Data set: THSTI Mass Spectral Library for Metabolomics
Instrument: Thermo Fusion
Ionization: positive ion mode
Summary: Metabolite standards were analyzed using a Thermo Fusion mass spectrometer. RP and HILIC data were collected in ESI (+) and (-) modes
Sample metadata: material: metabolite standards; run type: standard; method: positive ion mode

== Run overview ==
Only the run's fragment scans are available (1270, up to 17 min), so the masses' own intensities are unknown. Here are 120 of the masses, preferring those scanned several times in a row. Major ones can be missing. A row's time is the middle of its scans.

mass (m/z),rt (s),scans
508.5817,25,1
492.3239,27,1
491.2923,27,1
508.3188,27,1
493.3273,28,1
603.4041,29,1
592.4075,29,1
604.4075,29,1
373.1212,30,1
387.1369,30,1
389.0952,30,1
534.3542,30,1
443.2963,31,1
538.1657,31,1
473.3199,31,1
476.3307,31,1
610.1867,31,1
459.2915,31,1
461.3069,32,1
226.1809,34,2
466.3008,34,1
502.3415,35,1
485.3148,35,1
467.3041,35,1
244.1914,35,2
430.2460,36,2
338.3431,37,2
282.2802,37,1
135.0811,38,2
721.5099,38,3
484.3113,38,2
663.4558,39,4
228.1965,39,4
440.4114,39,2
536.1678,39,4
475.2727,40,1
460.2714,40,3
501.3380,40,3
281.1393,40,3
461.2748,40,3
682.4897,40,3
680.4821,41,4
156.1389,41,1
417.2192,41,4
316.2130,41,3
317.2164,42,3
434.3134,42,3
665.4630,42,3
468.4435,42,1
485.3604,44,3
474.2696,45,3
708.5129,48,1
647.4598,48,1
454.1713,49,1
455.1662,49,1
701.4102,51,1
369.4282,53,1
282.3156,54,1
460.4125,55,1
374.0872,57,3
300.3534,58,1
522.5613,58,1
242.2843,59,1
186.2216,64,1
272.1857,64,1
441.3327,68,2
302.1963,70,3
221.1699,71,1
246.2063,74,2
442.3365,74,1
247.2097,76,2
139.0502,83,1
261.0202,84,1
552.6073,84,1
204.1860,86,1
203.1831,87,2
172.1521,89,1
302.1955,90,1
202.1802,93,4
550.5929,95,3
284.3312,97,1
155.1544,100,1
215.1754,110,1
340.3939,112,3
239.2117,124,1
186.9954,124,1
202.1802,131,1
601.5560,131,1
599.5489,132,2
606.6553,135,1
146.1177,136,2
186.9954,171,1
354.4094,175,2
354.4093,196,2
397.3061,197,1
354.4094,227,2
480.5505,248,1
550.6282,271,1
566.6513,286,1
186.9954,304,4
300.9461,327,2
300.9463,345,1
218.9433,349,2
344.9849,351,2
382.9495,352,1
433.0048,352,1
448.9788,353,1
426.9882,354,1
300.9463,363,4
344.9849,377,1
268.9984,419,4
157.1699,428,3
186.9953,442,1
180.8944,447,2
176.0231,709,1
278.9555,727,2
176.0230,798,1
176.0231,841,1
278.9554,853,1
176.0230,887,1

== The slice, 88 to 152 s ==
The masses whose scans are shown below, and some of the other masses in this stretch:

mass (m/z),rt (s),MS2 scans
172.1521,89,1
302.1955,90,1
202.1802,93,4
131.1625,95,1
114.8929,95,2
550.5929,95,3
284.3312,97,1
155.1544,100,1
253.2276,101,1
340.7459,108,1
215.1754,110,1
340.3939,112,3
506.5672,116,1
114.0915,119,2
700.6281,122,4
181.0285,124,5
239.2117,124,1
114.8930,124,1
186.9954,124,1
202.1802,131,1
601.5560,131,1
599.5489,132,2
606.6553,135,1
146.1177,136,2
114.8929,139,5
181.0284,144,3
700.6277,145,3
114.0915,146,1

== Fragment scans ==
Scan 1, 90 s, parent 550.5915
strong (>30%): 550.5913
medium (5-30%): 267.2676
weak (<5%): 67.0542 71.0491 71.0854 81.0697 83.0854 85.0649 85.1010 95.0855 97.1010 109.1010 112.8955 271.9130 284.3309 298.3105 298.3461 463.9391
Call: Ion formula C37H76NO+; adduct and structure open. Confidence 0.92.
Peaks:
  m/z 550.5913 precursor
  m/z 298.3461 C20H44N+
  m/z 298.3105 C19H40NO+
  m/z 284.3309 C19H42N+
  m/z 267.2676 C18H35O+
  m/z 109.1010 C8H13+
  m/z 97.1010 C7H13+
  m/z 95.0855 C7H11+
  m/z 85.1010 C6H13+
  m/z 85.0649 C5H9O+
  m/z 83.0854 C6H11+
  m/z 81.0697 C6H9+
  m/z 71.0854 C5H11+
  m/z 71.0491 C4H7O+
  m/z 67.0542 C5H7+

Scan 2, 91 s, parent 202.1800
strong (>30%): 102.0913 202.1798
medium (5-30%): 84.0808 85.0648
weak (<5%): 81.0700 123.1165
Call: [M+H]+, C11H23NO2, CC1(C)CC(O)CC(C)(C)N1CCO, 4-Hydroxy-1-(2-hydroxyethyl)-2,2,6,6-tetramethylpiperidine [level 2].
Peaks:
  m/z 202.1798 precursor
  m/z 123.1165 C9H15+
  m/z 102.0913 C5H12NO+
  m/z 85.0648 C5H9O+
  m/z 84.0808 C5H10N+ tetrahydropyridinium (piperidine type)
  m/z 81.0700 C6H9+

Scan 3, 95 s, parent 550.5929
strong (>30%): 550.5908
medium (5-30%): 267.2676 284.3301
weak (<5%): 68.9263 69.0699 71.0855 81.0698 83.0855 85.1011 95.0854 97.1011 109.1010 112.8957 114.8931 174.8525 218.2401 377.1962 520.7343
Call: Ion formula C37H76NO+; adduct and structure open. Confidence 0.92.
Peaks:
  m/z 550.5908 precursor
  m/z 284.3301 C19H42N+
  m/z 267.2676 C18H35O+
  m/z 109.1010 C8H13+
  m/z 97.1011 C7H13+
  m/z 95.0854 C7H11+
  m/z 85.1011 C6H13+
  m/z 83.0855 C6H11+
  m/z 81.0698 C6H9+
  m/z 71.0855 C5H11+
  m/z 69.0699 C5H9+

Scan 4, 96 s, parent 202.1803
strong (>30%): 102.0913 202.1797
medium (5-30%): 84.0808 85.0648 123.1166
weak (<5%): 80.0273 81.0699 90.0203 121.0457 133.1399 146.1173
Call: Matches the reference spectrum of 4-Hydroxy-1-(2-hydroxyethyl)-2,2,6,6-tetramethylpiperidine. Formula C11H23NO2, ion [M+H]+, structure OC1CC(C)(C)N(CCO)C(C)(C)C1.
Peaks:
  m/z 202.1797 precursor
  m/z 146.1173 C7H16NO2+ (loss of C4H8)
  m/z 123.1166 C9H15+
  m/z 102.0913 C5H12NO+
  m/z 85.0648 C5H9O+
  m/z 84.0808 C5H10N+ tetrahydropyridinium (piperidine type)
  m/z 81.0699 C6H9+

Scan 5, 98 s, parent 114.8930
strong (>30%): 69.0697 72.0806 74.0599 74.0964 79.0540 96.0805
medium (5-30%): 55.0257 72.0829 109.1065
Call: Unassigned.

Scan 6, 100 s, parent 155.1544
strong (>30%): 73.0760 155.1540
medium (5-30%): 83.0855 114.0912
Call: Ion formula C9H19N2+; adduct and structure open. Confidence 0.99. Class: Organonitrogen compounds.
Peaks:
  m/z 155.1540 precursor
  m/z 83.0855 C6H11+ (loss of C3H8N2)
  m/z 73.0760 C3H9N2+ (loss of C6H10)
Ranked candidates for C9H18N2 [M+H]+:
  N'-cyclohexyl-N,N-dimethylmethanimidamide, CN(C)C=NC1CCCCC1: 0.14
  N'-cyclohexylpropanimidamide, CCC(N)=NC1CCCCC1: 0.11
  N-cyclohexyl-N-methylethanimidamide, CC(=N)N(C)C1CCCCC1: 0.03
  not listed: 0.72

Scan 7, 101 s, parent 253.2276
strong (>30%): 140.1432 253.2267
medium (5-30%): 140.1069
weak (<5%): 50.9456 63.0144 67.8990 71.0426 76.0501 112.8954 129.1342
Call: Tentative composition C15H29N2O+. Confidence 0.57.
Peaks:
  m/z 253.2267 precursor
  m/z 140.1432 C9H18N+
  m/z 140.1069 C8H14NO+
Ranked candidates for C15H28N2O [M+H]+:
  CC1CN(C2CC(C)(C)NC(C)(C)C2)CCC1=O: 0.20
  not listed: 0.80

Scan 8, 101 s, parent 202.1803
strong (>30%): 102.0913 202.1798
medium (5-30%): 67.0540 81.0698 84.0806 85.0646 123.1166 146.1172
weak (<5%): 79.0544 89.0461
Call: [M+H]+, C11H23NO2, CC1(C)CC(O)CC(C)(C)N1CCO, 4-Hydroxy-1-(2-hydroxyethyl)-2,2,6,6-tetramethylpiperidine [level 2].
Peaks:
  m/z 202.1798 precursor
  m/z 146.1172 C7H16NO2+ (loss of C4H8)
  m/z 123.1166 C9H15+
  m/z 102.0913 C5H12NO+
  m/z 85.0646 C5H9O+
  m/z 84.0806 C5H10N+ tetrahydropyridinium (piperidine type)
  m/z 81.0698 C6H9+
  m/z 67.0540 C5H7+

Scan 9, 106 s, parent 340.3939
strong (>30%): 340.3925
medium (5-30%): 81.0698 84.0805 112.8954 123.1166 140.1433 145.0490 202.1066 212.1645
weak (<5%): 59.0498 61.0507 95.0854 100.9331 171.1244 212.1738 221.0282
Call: By mass alone: 140.1433 C9H18N+, 123.1166 C9H15+, 95.0854 C7H11+, 84.0805 C5H10N+, 81.0698 C6H9+, 59.0498 C3H7O+. Possible markers: 84.0805 (lysine or pipecolate immonium).

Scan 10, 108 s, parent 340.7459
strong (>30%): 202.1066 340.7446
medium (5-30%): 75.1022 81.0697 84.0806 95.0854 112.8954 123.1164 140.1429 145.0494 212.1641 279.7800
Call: By mass alone: 140.1429 C9H18N+, 123.1164 C9H15+, 95.0854 C7H11+, 84.0806 C5H10N+, 81.0697 C6H9+. Possible markers: 84.0806 (lysine or pipecolate immonium).

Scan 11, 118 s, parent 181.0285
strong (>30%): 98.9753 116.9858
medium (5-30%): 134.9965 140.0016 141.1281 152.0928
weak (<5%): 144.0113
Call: Probably not a sample metabolite as such: calcium adduct ion, CaC6H9N2O2+. Confidence 0.89.

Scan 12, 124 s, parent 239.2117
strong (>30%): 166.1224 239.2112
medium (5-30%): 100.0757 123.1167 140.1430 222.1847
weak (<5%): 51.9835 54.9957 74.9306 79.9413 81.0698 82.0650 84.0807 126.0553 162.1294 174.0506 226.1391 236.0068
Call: Likely formula C14H26N2O ([M+H]+, ion C14H27N2O+). Confidence 0.85.
Peaks:
  m/z 239.2112 precursor
  m/z 222.1847 C14H24NO+ (loss of NH3)
  m/z 166.1224 C10H16NO+ (loss of C4H11N)
  m/z 140.1430 C9H18N+ (loss of C5H9NO)
  m/z 123.1167 C9H15+
  m/z 100.0757 C5H10NO+
  m/z 84.0807 C5H10N+
  m/z 82.0650 C5H8N+
  m/z 81.0698 C6H9+
Ranked candidates for C14H26N2O [M+H]+:
  1-(2,2,6,6-tetramethylpiperidin-4-yl)piperidin-2-one, CC1(C)CC(N2CCCCC2=O)CC(C)(C)N1: 0.41
  3-methyl-N-(2,2,6,6-tetramethylpiperidin-4-yl)but-2-enamide, CC(C)=CC(=O)NC1CC(C)(C)NC(C)(C)C1: 0.03
  not listed: 0.56

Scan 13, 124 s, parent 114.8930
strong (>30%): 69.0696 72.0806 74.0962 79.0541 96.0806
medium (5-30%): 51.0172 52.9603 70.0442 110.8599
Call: No confident match or formula.

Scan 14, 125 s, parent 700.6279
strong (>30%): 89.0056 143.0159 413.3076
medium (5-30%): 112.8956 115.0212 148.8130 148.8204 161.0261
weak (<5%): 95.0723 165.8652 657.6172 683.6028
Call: Tentative composition C42H86NO4S+. Confidence 0.58.
Peaks:
  m/z 161.0261 C6H9O3S+
  m/z 143.0159 C6H7O2S+
  m/z 115.0212 C5H7OS+
  m/z 89.0056 C3H5OS+
Ranked candidates for C42H82O4S [M+NH4]+:
  CC(C)CCCCCCCCCCCCCCCOC(=O)CCSCCC(=O)OCCCCCCCCCCCCCCCC(C)C: 0.20
  octadecyl 3-(3-octadecoxy-3-oxopropyl)sulfanylpropanoate, CCCCCCCCCCCCCCCCCCOC(=O)CCSCCC(=O)OCCCCCCCCCCCCCCCCCC: 0.11
  CCCCCCCCC(CCCCCCCC)COC(=O)CCSCCC(=O)OCC(CCCCCCCC)CCCCCCCC: 0.07
  not listed: 0.62

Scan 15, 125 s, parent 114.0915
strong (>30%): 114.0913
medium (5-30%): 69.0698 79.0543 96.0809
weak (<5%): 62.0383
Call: Tentatively Caprolactam, OC1=NCCCCC1 (C6H11NO, [M+H]+). Confidence 0.70.
Peaks:
  m/z 114.0913 precursor
  m/z 96.0809 C6H10N+ (loss of H2O)
  m/z 79.0543 C6H7+ (loss of H2O + NH3)
  m/z 69.0698 C5H9+ (loss of CH3NO)
Ranked candidates for C6H11NO [M+H]+:
  Caprolactam, OC1=NCCCCC1: 0.70
  not listed: 0.30

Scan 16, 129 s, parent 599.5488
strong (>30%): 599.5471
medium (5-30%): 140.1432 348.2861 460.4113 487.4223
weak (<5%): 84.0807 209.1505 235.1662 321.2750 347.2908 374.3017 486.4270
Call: Likely formula C35H66N8 ([M+H]+, ion C35H67N8+). Confidence 0.88.
Peaks:
  m/z 599.5471 precursor
  m/z 487.4223 C27H51N8+
  m/z 486.4270 C28H52N7+
  m/z 460.4113 C26H50N7+
  m/z 374.3017 C20H36N7+
  m/z 348.2861 C18H34N7+
  m/z 140.1432 C9H18N+
Ranked candidates for C35H66N8 [M+H]+:
  CC(C)(C)CC(C)(C)Nc1nc2nc(n1)N(C1CC(C)(C)NC(C)(C)C1)CCCCCCN2C1CC(C)(C)NC(C)(C)C1: 0.25
  Cc1nc(NC2CCCCC2)nc(N(CCCCCCN(C)C2CC(C)(C)NC(C)(C)C2)C2CC(C)(C)NC(C)(C)C2)n1: 0.06
  not listed: 0.69

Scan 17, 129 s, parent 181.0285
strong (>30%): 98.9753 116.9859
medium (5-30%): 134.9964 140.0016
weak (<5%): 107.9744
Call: Probably not a sample metabolite as such: calcium adduct ion, CaC6H9N2O2+. Confidence 0.89.

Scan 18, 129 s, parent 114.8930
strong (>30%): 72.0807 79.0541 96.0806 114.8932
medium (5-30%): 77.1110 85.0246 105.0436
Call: No annotation.

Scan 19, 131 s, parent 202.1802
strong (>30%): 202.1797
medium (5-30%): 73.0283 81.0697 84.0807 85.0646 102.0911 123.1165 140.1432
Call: Likely formula C11H23NO2 ([M+H]+, ion C11H24NO2+). Confidence 0.95.
Peaks:
  m/z 202.1797 precursor
  m/z 140.1432 C9H18N+ (loss of C2H6O2)
  m/z 123.1165 C9H15+
  m/z 102.0911 C5H12NO+
  m/z 85.0646 C5H9O+
  m/z 84.0807 C5H10N+
  m/z 81.0697 C6H9+
  m/z 73.0283 C3H5O2+
Ranked candidates for C11H23NO2 [M+H]+:
  4-Hydroxy-1-(2-hydroxyethyl)-2,2,6,6-tetramethylpiperidine, CC1(C)CC(O)CC(C)(C)N1CCO: 0.25
  1-(1-hydroxyethyl)-2,2,6,6-tetramethylpiperidin-4-ol, CC(O)N1C(C)(C)CC(O)CC1(C)C: 0.13
  not listed: 0.62

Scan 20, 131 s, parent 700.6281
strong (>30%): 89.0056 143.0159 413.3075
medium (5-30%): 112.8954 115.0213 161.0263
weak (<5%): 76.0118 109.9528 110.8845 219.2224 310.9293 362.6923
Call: Tentative composition C42H86NO4S+. Confidence 0.58.
Peaks:
  m/z 161.0263 C6H9O3S+
  m/z 143.0159 C6H7O2S+
  m/z 115.0213 C5H7OS+
  m/z 89.0056 C3H5OS+
Ranked candidates for C42H82O4S [M+NH4]+:
  CC(C)CCCCCCCCCCCCCCCOC(=O)CCSCCC(=O)OCCCCCCCCCCCCCCCC(C)C: 0.20
  octadecyl 3-(3-octadecoxy-3-oxopropyl)sulfanylpropanoate, CCCCCCCCCCCCCCCCCCOC(=O)CCSCCC(=O)OCCCCCCCCCCCCCCCCCC: 0.11
  CCCCCCCCC(CCCCCCCC)COC(=O)CCSCCC(=O)OCC(CCCCCCCC)CCCCCCCC: 0.07
  not listed: 0.62

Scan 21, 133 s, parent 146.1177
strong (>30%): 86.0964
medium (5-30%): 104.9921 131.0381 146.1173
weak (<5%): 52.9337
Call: Ion formula C7H16NO2+; adduct and structure open. Confidence 0.98. Class: Carboxylic acids and derivatives.
Peaks:
  m/z 146.1173 precursor
  m/z 86.0964 C5H12N+ (loss of C2H4O2)

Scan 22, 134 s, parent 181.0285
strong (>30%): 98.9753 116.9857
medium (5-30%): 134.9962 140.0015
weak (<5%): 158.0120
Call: Probably not a sample metabolite as such: calcium adduct ion, CaC6H9N2O2+. Confidence 0.89.

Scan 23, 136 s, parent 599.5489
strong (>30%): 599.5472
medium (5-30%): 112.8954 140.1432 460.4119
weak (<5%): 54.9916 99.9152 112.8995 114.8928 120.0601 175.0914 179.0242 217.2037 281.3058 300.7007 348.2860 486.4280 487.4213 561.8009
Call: Likely formula C35H66N8 ([M+H]+, ion C35H67N8+). A better scan would help confirm this. Confidence 0.71.
Peaks:
  m/z 599.5472 precursor
  m/z 487.4213 C27H51N8+
  m/z 486.4280 C28H52N7+
  m/z 460.4119 C26H50N7+
  m/z 348.2860 C18H34N7+
  m/z 140.1432 C9H18N+
Ranked candidates for C35H66N8 [M+H]+:
  Cc1nc(NC2CCCCC2)nc(N(CCCCCCN(C)C2CC(C)(C)NC(C)(C)C2)C2CC(C)(C)NC(C)(C)C2)n1: 0.20
  CCCCN(c1nc(NC2CCCCC2)nc(N(CCCC)C2CC(C)(C)NC(C)(C)C2)n1)C1CC(C)(C)NC(C)(C)C1: 0.15
  not listed: 0.65

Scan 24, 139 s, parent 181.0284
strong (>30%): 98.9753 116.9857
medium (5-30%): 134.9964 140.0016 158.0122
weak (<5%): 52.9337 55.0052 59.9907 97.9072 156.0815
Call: Probably not a sample metabolite as such: calcium adduct ion, CaC6H9N2O2+. Confidence 0.89.

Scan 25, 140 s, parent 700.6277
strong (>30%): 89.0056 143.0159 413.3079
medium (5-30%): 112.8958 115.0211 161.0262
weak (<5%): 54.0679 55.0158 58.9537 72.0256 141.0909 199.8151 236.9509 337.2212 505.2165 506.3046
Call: Tentative composition C42H86NO4S+. Confidence 0.58.
Peaks:
  m/z 161.0262 C6H9O3S+
  m/z 143.0159 C6H7O2S+
  m/z 115.0211 C5H7OS+
  m/z 89.0056 C3H5OS+
Ranked candidates for C42H82O4S [M+NH4]+:
  CC(C)CCCCCCCCCCCCCCCOC(=O)CCSCCC(=O)OCCCCCCCCCCCCCCCC(C)C: 0.20
  octadecyl 3-(3-octadecoxy-3-oxopropyl)sulfanylpropanoate, CCCCCCCCCCCCCCCCCCOC(=O)CCSCCC(=O)OCCCCCCCCCCCCCCCCCC: 0.11
  CCCCCCCCC(CCCCCCCC)COC(=O)CCSCCC(=O)OCC(CCCCCCCC)CCCCCCCC: 0.07
  not listed: 0.62

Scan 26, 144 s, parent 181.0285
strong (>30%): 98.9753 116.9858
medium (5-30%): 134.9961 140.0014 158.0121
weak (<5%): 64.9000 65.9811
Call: Probably not a sample metabolite as such: calcium adduct ion, CaC6H9N2O2+. Confidence 0.89.

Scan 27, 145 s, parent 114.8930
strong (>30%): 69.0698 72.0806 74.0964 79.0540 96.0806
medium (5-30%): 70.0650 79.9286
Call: Not annotated.

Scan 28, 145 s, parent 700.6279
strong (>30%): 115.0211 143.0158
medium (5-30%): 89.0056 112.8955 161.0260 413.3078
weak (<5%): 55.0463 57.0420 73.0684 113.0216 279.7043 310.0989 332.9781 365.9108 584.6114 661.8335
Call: Tentative composition C42H86NO4S+. Confidence 0.58.
Peaks:
  m/z 161.0260 C6H9O3S+
  m/z 143.0158 C6H7O2S+
  m/z 115.0211 C5H7OS+
  m/z 89.0056 C3H5OS+
Ranked candidates for C42H82O4S [M+NH4]+:
  CC(C)CCCCCCCCCCCCCCCOC(=O)CCSCCC(=O)OCCCCCCCCCCCCCCCC(C)C: 0.20
  octadecyl 3-(3-octadecoxy-3-oxopropyl)sulfanylpropanoate, CCCCCCCCCCCCCCCCCCOC(=O)CCSCCC(=O)OCCCCCCCCCCCCCCCCCC: 0.11
  CCCCCCCCC(CCCCCCCC)COC(=O)CCSCCC(=O)OCC(CCCCCCCC)CCCCCCCC: 0.07
  not listed: 0.62

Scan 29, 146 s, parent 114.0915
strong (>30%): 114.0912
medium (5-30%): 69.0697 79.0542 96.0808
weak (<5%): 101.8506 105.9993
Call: Likely formula C6H11NO ([M+H]+, ion C6H12NO+). Confidence 0.94.
Peaks:
  m/z 114.0912 precursor
  m/z 96.0808 C6H10N+ (loss of H2O)
  m/z 79.0542 C6H7+ (loss of H2O + NH3)
  m/z 69.0697 C5H9+ (loss of CH3NO)
Ranked candidates for C6H11NO [M+H]+:
  Caprolactam, OC1=NCCCCC1: 0.41
  Cyclohexanone oxime, ON=C1CCCCC1: 0.24
  not listed: 0.35

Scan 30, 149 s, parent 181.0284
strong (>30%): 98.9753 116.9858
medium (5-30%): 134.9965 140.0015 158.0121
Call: Probably not a sample metabolite as such: calcium adduct ion, CaC6H9N2O2+. Confidence 0.89.

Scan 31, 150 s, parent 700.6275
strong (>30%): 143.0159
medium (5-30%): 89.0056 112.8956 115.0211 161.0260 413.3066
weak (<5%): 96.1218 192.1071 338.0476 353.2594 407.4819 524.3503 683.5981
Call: Tentative composition C42H86NO4S+. Confidence 0.58.
Peaks:
  m/z 683.5981 C42H83O4S+ (loss of NH3)
  m/z 161.0260 C6H9O3S+
  m/z 143.0159 C6H7O2S+
  m/z 115.0211 C5H7OS+
  m/z 89.0056 C3H5OS+
Ranked candidates for C42H82O4S [M+NH4]+:
  CC(C)CCCCCCCCCCCCCCCOC(=O)CCSCCC(=O)OCCCCCCCCCCCCCCCC(C)C: 0.20
  octadecyl 3-(3-octadecoxy-3-oxopropyl)sulfanylpropanoate, CCCCCCCCCCCCCCCCCCOC(=O)CCSCCC(=O)OCCCCCCCCCCCCCCCCCC: 0.11
  CCCCCCCCC(CCCCCCCC)COC(=O)CCSCCC(=O)OCC(CCCCCCCC)CCCCCCCC: 0.07
  not listed: 0.62

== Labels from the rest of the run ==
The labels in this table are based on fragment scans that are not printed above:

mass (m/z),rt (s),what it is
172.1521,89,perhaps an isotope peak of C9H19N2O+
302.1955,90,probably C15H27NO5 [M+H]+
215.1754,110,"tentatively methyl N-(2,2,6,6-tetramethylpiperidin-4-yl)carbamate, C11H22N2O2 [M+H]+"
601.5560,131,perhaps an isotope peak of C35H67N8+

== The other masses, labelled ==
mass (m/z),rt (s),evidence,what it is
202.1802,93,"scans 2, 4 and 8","putatively 4-Hydroxy-1-(2-hydroxyethyl)-2,2,6,6-tetramethylpiperidine, C11H23NO2 [M+H]+, usually a lab contaminant"
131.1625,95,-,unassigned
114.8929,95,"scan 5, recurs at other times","unassigned (perhaps background, or a peak's tail)"
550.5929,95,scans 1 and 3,C37H76NO+
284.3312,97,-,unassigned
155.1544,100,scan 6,C9H19N2+
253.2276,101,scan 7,tentatively C15H29N2O+
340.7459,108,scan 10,unassigned
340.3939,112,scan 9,unassigned
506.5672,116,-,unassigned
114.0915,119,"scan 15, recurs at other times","tentatively Caprolactam, C6H11NO [M+H]+, usually a lab contaminant (perhaps background, or a peak's tail)"
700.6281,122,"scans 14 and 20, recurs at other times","tentatively C42H86NO4S+ (perhaps background, or a peak's tail)"
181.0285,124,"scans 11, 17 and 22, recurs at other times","probably a calcium adduct ion (perhaps background, or a peak's tail)"
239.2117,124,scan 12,probably C14H26N2O [M+H]+
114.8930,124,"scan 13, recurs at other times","unassigned (perhaps background, or a peak's tail)"
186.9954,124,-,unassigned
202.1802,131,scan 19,probably C11H23NO2 [M+H]+
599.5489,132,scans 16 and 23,probably C35H66N8 [M+H]+
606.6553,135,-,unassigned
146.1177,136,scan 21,C7H16NO2+
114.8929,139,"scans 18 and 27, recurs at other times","unassigned (perhaps background, or a peak's tail)"
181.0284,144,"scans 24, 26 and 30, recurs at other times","probably a calcium adduct ion (perhaps background, or a peak's tail)"
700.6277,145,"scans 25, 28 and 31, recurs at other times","tentatively C42H86NO4S+ (perhaps background, or a peak's tail)"
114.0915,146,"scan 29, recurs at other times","probably C6H11NO [M+H]+ (perhaps background, or a peak's tail)"